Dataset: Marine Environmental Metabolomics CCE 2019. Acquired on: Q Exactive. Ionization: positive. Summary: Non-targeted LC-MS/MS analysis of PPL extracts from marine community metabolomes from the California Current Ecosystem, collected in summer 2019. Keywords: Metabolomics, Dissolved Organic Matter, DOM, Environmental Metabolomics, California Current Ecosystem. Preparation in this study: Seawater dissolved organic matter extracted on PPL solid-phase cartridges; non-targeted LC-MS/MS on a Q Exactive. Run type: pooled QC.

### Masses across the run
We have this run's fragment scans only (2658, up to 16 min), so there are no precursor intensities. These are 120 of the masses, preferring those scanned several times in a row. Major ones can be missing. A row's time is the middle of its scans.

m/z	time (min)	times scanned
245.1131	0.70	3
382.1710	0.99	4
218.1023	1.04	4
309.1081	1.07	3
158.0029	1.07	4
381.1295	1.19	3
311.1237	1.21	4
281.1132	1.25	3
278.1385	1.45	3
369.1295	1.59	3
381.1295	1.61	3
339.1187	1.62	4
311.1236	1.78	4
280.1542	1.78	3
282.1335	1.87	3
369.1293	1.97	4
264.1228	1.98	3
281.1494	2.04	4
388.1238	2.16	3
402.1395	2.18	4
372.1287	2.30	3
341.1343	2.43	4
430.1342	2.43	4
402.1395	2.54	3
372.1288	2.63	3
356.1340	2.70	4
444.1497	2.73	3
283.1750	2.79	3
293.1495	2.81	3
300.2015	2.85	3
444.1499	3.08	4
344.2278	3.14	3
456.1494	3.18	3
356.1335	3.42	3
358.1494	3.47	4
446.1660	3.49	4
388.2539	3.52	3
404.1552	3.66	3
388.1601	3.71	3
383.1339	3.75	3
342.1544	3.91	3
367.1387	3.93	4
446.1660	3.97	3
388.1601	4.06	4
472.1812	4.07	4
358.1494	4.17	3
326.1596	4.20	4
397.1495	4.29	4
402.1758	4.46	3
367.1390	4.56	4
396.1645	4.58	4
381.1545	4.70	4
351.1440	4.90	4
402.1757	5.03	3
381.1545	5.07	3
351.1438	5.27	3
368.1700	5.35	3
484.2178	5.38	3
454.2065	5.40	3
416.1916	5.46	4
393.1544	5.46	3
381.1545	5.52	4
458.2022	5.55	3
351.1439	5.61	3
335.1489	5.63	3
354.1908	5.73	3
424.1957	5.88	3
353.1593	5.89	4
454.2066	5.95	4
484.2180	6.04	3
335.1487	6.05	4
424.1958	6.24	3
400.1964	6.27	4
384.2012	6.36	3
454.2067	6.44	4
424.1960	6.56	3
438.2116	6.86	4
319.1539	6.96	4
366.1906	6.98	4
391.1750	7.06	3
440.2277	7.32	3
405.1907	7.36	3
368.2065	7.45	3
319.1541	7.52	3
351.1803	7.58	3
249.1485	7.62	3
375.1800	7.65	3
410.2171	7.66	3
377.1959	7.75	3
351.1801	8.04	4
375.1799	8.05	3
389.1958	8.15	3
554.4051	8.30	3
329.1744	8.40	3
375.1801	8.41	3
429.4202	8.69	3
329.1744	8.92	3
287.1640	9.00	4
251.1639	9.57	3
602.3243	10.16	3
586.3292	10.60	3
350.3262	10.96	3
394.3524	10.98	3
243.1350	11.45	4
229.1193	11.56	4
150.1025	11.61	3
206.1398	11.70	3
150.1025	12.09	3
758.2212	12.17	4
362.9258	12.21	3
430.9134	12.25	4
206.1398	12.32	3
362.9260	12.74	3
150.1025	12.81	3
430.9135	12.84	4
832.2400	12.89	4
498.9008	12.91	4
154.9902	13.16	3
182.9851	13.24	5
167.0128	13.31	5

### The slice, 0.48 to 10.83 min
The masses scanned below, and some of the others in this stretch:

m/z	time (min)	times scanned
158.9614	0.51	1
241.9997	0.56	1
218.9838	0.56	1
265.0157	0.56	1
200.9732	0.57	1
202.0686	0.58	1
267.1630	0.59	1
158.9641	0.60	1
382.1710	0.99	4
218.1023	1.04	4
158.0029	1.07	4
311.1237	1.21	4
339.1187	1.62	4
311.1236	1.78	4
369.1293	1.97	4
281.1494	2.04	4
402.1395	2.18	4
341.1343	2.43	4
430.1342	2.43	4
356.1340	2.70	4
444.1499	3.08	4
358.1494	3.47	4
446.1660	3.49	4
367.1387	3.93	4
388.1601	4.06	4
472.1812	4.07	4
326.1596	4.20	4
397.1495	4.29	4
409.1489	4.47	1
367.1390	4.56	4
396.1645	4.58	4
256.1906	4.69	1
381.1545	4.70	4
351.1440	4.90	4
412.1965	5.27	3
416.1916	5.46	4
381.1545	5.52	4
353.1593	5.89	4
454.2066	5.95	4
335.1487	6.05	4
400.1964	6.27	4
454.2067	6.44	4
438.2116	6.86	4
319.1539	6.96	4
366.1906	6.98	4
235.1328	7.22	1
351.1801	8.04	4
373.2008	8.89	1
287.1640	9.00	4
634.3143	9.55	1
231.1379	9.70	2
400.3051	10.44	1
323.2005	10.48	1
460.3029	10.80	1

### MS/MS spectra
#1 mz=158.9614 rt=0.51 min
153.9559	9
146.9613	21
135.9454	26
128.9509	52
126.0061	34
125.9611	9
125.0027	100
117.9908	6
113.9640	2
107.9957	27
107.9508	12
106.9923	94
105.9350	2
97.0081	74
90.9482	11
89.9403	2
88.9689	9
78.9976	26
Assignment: Reads as salt cluster ion. A better scan would help confirm this. Estimated probability 0.95.

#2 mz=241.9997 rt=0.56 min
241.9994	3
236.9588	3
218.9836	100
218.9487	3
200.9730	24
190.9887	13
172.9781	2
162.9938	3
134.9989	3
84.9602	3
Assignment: Reads as inorganic or metal-containing ion. Estimated probability 0.80.

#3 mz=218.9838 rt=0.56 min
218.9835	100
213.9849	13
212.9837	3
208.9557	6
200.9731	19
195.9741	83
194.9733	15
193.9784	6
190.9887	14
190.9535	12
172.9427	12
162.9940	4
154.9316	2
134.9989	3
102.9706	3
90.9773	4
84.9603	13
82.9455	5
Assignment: Reads as inorganic or metal-containing ion. Estimated probability 0.80.

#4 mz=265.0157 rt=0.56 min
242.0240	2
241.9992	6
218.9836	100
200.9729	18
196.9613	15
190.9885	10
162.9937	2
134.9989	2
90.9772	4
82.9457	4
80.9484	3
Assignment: Reads as metal adduct ion. Estimated probability 0.66.

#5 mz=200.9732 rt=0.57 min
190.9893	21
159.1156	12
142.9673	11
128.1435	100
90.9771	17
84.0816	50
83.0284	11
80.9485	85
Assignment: Reads as inorganic or metal-containing ion. A better scan would help confirm this. Estimated probability 0.78.

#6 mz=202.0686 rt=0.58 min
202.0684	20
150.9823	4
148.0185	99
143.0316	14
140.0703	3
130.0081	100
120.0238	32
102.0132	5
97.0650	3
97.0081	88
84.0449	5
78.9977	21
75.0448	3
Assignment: Composition C6H13NNaO5+; not identified further. A better scan would help confirm this. Some main peaks are unassigned, so the spectrum may be mixed.

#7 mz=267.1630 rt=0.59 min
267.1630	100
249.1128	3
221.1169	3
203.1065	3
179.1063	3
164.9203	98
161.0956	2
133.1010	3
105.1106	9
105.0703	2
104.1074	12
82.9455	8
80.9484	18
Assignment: Tentative composition C11H24NO6+. The selected precursor is its M+1 isotope peak.

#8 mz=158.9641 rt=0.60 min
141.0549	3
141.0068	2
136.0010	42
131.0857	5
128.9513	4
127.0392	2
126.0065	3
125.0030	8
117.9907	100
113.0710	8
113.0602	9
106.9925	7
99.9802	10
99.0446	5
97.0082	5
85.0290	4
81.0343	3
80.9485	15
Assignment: Reads as salt cluster ion. A better scan would help confirm this. Estimated probability 0.78.

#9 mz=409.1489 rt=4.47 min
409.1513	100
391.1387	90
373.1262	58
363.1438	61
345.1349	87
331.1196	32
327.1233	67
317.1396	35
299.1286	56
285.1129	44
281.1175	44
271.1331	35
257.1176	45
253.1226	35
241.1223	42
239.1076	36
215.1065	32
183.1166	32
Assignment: Composition C20H25O9+; not identified further. Estimated probability 1.00.
Peaks:
- 183.1166: C14H15+
- 215.1065: C14H15O2+ loss of C6H10O7
- 239.1076: C16H15O2+ loss of C4H10O7
- 241.1223: C16H17O2+ loss of C4H8O7
- 253.1226: C17H17O2+ loss of C3H8O7
- 257.1176: C16H17O3+ loss of C4H8O6
- 271.1331: C17H19O3+ loss of C3H6O6
- 281.1175: C18H17O3+
- 285.1129: C17H17O4+ loss of C3H8O5
- 299.1286: C18H19O4+ loss of C2H6O5
- 317.1396: C18H21O5+ loss of C2H4O4
- 327.1233: C19H19O5+
- 345.1349: C19H21O6+ loss of CH2O2 + H2O
- 363.1438: C19H23O7+ loss of CH2O2
- 391.1387: C20H23O8+ loss of H2O
- 409.1513: C20H25O9+ precursor

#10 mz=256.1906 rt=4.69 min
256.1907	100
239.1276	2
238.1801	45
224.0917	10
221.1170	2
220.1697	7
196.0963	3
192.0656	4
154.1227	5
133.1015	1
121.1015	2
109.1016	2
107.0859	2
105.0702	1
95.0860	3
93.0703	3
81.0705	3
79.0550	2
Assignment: C14H26NO3+; most likely C14H25NO3 as [M+H]+. No structure assigned. Estimated probability 0.71.
Peaks:
- 81.0705: C6H9+ loss of C8H17NO3
- 93.0703: C7H9+ loss of C7H17NO3
- 95.0860: C7H11+ loss of C7H15NO3
- 107.0859: C8H11+ loss of C6H15NO3
- 121.1015: C9H13+ loss of C5H13NO3
- 154.1227: C9H16NO+ loss of C5H10O2
- 220.1697: C14H22NO+ loss of 2 H2O
- 238.1801: C14H24NO2+ loss of H2O
- 256.1907: C14H26NO3+ precursor

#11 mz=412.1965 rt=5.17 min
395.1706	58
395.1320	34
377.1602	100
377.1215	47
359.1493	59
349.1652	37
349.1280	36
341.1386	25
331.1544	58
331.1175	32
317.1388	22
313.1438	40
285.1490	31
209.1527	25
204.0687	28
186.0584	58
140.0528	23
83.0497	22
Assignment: C20H30NO8+; most likely C20H26O8 as [M+NH4]+. No structure assigned. Estimated probability 0.96.
Peaks:
- 83.0497: C5H7O+
- 285.1490: C18H21O3+
- 313.1438: C19H21O4+
- 317.1388: C18H21O5+
- 331.1175: C18H19O6+
- 331.1544: C19H23O5+
- 341.1386: C20H21O5+
- 349.1280: C18H21O7+
- 349.1652: C19H25O6+ loss of CH5NO2
- 359.1493: C20H23O6+ loss of 2 H2O + NH3
- 377.1602: C20H25O7+ loss of H2O + NH3
- 395.1706: C20H27O8+ loss of NH3

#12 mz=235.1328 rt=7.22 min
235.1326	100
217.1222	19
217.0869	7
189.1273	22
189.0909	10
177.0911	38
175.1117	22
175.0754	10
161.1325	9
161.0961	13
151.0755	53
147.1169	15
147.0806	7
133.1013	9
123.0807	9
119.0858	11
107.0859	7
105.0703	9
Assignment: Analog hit: Alloalantolactone | C=C1C(=O)OC2CC3(C)CCCC(C)=C3CC12 | [M+H]+ | delta +1.9793 | +O -CH2. That gives C14H18O3 ([M+H]+). The link is tentative.
Peaks:
- 105.0703: C8H9+ loss of C6H10O3
- 107.0859: C8H11+ loss of C6H8O3
- 119.0858: C9H11+ loss of C5H8O3
- 123.0807: C8H11O+ loss of C6H8O2
- 147.0806: C10H11O+ loss of C4H8O2
- 147.1169: C11H15+ loss of C3H4O3
- 151.0755: C9H11O2+ loss of C5H8O
- 161.0961: C11H13O+ loss of C3H6O2
- 161.1325: C12H17+ loss of C2H2O3
- 175.0754: C11H11O2+ loss of C3H8O
- 177.0911: C11H13O2+ loss of C3H6O
- 189.0909: C12H13O2+ loss of C2H6O
- 189.1273: C13H17O+ loss of CH2O2
- 217.1222: C14H17O2+ loss of H2O
- 235.1326: C14H19O3+ precursor

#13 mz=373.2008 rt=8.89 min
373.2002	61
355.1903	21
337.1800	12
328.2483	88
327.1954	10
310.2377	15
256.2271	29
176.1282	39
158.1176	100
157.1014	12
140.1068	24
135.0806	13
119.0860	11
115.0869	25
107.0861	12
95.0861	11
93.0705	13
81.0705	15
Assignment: Composition C22H29O5+; not identified further. A better scan would help confirm this. Some main peaks are unassigned, so the spectrum may be mixed.

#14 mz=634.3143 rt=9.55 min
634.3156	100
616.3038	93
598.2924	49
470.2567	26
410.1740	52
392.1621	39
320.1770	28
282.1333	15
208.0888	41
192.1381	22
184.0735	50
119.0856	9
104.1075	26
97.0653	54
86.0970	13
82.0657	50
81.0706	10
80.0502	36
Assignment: Ion C33H41FN7O5+; neutral C33H40FN7O5, RDBE 17; structure open.
Peaks:
- 81.0706: C6H9+
- 82.0657: C5H8N+
- 86.0970: C5H12N+
- 97.0653: C6H9O+
- 104.1075: C5H14NO+
- 119.0856: C9H11+
- 208.0888: C10H11FN3O+
- 598.2924: C33H38N6O5+•
- 616.3038: C33H39FN7O4+ loss of H2O
- 634.3156: C33H41FN7O5+ precursor

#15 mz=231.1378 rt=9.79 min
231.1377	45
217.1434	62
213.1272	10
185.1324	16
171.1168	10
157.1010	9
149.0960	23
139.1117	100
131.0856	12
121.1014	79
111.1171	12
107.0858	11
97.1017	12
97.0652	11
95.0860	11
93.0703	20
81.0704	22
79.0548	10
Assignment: Composition C15H19O2+; not identified further. Estimated probability 1.00.
Peaks:
- 79.0548: C6H7+ loss of C9H12O2
- 81.0704: C6H9+ loss of C9H10O2
- 93.0703: C7H9+ loss of C8H10O2
- 95.0860: C7H11+ loss of C8H8O2
- 97.0652: C6H9O+ loss of C9H10O
- 97.1017: C7H13+ loss of C8H6O2
- 107.0858: C8H11+ loss of C7H8O2
- 111.1171: C8H15+ loss of C7H4O2
- 121.1014: C9H13+ loss of C6H6O2
- 131.0856: C10H11+ loss of C5H8O2
- 139.1117: C9H15O+ loss of C6H4O
- 149.0960: C10H13O+ loss of C5H6O
- 171.1168: C13H15+ loss of C2H4O2
- 185.1324: C14H17+ loss of CH2O2
- 213.1272: C15H17O+ loss of H2O
- 231.1377: C15H19O2+ precursor

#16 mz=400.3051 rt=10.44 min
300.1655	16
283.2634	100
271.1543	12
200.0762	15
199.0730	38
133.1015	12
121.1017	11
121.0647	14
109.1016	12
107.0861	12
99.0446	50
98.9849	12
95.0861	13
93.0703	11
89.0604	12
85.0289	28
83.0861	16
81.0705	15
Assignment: C22H42NO5+; most likely C22H38O5 as [M+NH4]+. No structure assigned. Estimated probability 0.93.
Peaks:
- 81.0705: C6H9+
- 83.0861: C6H11+
- 85.0289: C4H5O2+
- 93.0703: C7H9+
- 95.0861: C7H11+
- 99.0446: C5H7O2+
- 107.0861: C8H11+
- 109.1016: C8H13+
- 121.0647: C8H9O+
- 121.1017: C9H13+
- 271.1543: C14H23O5+ loss of C8H19N
- 283.2634: C18H35O2+ loss of C4H7NO3

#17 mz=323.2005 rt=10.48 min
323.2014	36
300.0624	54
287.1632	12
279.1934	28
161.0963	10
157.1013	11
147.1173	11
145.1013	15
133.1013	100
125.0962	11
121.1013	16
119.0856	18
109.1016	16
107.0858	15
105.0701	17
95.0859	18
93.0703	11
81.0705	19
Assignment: Composition C22H27O2+; not identified further. Estimated probability 0.98.
Peaks:
- 81.0705: C6H9+
- 93.0703: C7H9+
- 95.0859: C7H11+
- 105.0701: C8H9+
- 107.0858: C8H11+
- 109.1016: C8H13+
- 119.0856: C9H11+
- 121.1013: C9H13+
- 125.0962: C8H13O+ loss of C14H14O
- 147.1173: C11H15+ loss of C11H12O2
- 161.0963: C11H13O+ loss of C11H14O
- 323.2014: C22H27O2+ precursor

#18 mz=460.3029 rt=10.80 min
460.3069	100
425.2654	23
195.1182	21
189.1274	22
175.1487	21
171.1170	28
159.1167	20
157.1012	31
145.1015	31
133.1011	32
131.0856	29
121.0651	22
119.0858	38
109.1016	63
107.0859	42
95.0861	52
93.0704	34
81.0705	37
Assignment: Composition C25H43NNaO5+; not identified further. This ion alone may not settle the call. Estimated probability 0.91.
Peaks:
- 81.0705: C6H9+
- 93.0704: C7H9+
- 95.0861: C7H11+
- 107.0859: C8H11+
- 109.1016: C8H13+
- 119.0858: C9H11+
- 121.0651: C8H9O+
- 131.0856: C10H11+
- 159.1167: C12H15+
- 171.1170: C13H15+
- 175.1487: C13H19+
- 189.1274: C13H17O+
- 195.1182: C15H15+
- 460.3069: C25H43NNaO5+ precursor

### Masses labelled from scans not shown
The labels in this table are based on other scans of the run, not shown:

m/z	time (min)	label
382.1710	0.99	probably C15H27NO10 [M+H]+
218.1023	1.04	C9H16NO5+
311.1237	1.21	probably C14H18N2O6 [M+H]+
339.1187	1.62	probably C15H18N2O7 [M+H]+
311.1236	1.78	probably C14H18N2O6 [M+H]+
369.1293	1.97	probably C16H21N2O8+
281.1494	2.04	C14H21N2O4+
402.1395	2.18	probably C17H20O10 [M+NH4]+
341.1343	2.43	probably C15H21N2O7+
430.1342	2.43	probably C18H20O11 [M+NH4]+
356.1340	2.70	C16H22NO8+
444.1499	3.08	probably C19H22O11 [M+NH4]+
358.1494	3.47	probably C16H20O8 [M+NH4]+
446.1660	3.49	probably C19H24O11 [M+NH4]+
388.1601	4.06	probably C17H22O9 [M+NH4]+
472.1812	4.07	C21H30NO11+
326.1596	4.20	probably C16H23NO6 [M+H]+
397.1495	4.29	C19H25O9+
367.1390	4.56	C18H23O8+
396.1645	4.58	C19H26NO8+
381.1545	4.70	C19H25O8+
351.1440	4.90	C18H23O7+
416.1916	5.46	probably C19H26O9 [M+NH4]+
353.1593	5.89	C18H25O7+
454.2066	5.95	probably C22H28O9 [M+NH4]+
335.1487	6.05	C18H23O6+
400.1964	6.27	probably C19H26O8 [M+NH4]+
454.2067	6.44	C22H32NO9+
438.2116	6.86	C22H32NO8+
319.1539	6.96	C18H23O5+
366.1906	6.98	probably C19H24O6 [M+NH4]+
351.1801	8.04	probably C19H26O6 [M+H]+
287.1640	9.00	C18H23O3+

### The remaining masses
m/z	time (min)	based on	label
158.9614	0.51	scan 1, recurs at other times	probably a salt cluster ion (perhaps background, or a peak's tail)
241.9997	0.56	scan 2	probably an inorganic or metal-containing ion
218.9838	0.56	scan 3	probably an inorganic or metal-containing ion
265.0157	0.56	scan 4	probably a metal adduct ion
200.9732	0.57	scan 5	probably an inorganic or metal-containing ion
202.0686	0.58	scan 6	probably C6H13NNaO5+ (the spectrum may be mixed)
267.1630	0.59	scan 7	perhaps an isotope peak of C11H24NO6+
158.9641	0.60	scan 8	probably a salt cluster ion
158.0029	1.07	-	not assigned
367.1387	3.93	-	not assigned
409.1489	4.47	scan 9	C20H25O9+
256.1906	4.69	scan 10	probably C14H25NO3 [M+H]+
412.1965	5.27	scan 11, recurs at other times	probably C20H26O8 [M+NH4]+ (perhaps background, or a peak's tail)
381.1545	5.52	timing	probably [M+H-H2O]+ of the molecule that gives 416.1916 (C19H26O9)
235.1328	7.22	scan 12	probably C14H18O3 [M+H]+
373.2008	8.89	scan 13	probably C22H29O5+ (the spectrum may be mixed)
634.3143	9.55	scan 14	C33H41FN7O5+
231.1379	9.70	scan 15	C15H19O2+
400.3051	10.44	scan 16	probably C22H38O5 [M+NH4]+
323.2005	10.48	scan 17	C22H27O2+
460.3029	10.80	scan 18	probably C25H43NNaO5+

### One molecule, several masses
- At 5.46 min, 2 masses probably come from one molecule, C19H26O9: 416.1916 [M+NH4]+ and 381.1545 [M+H-H2O]+.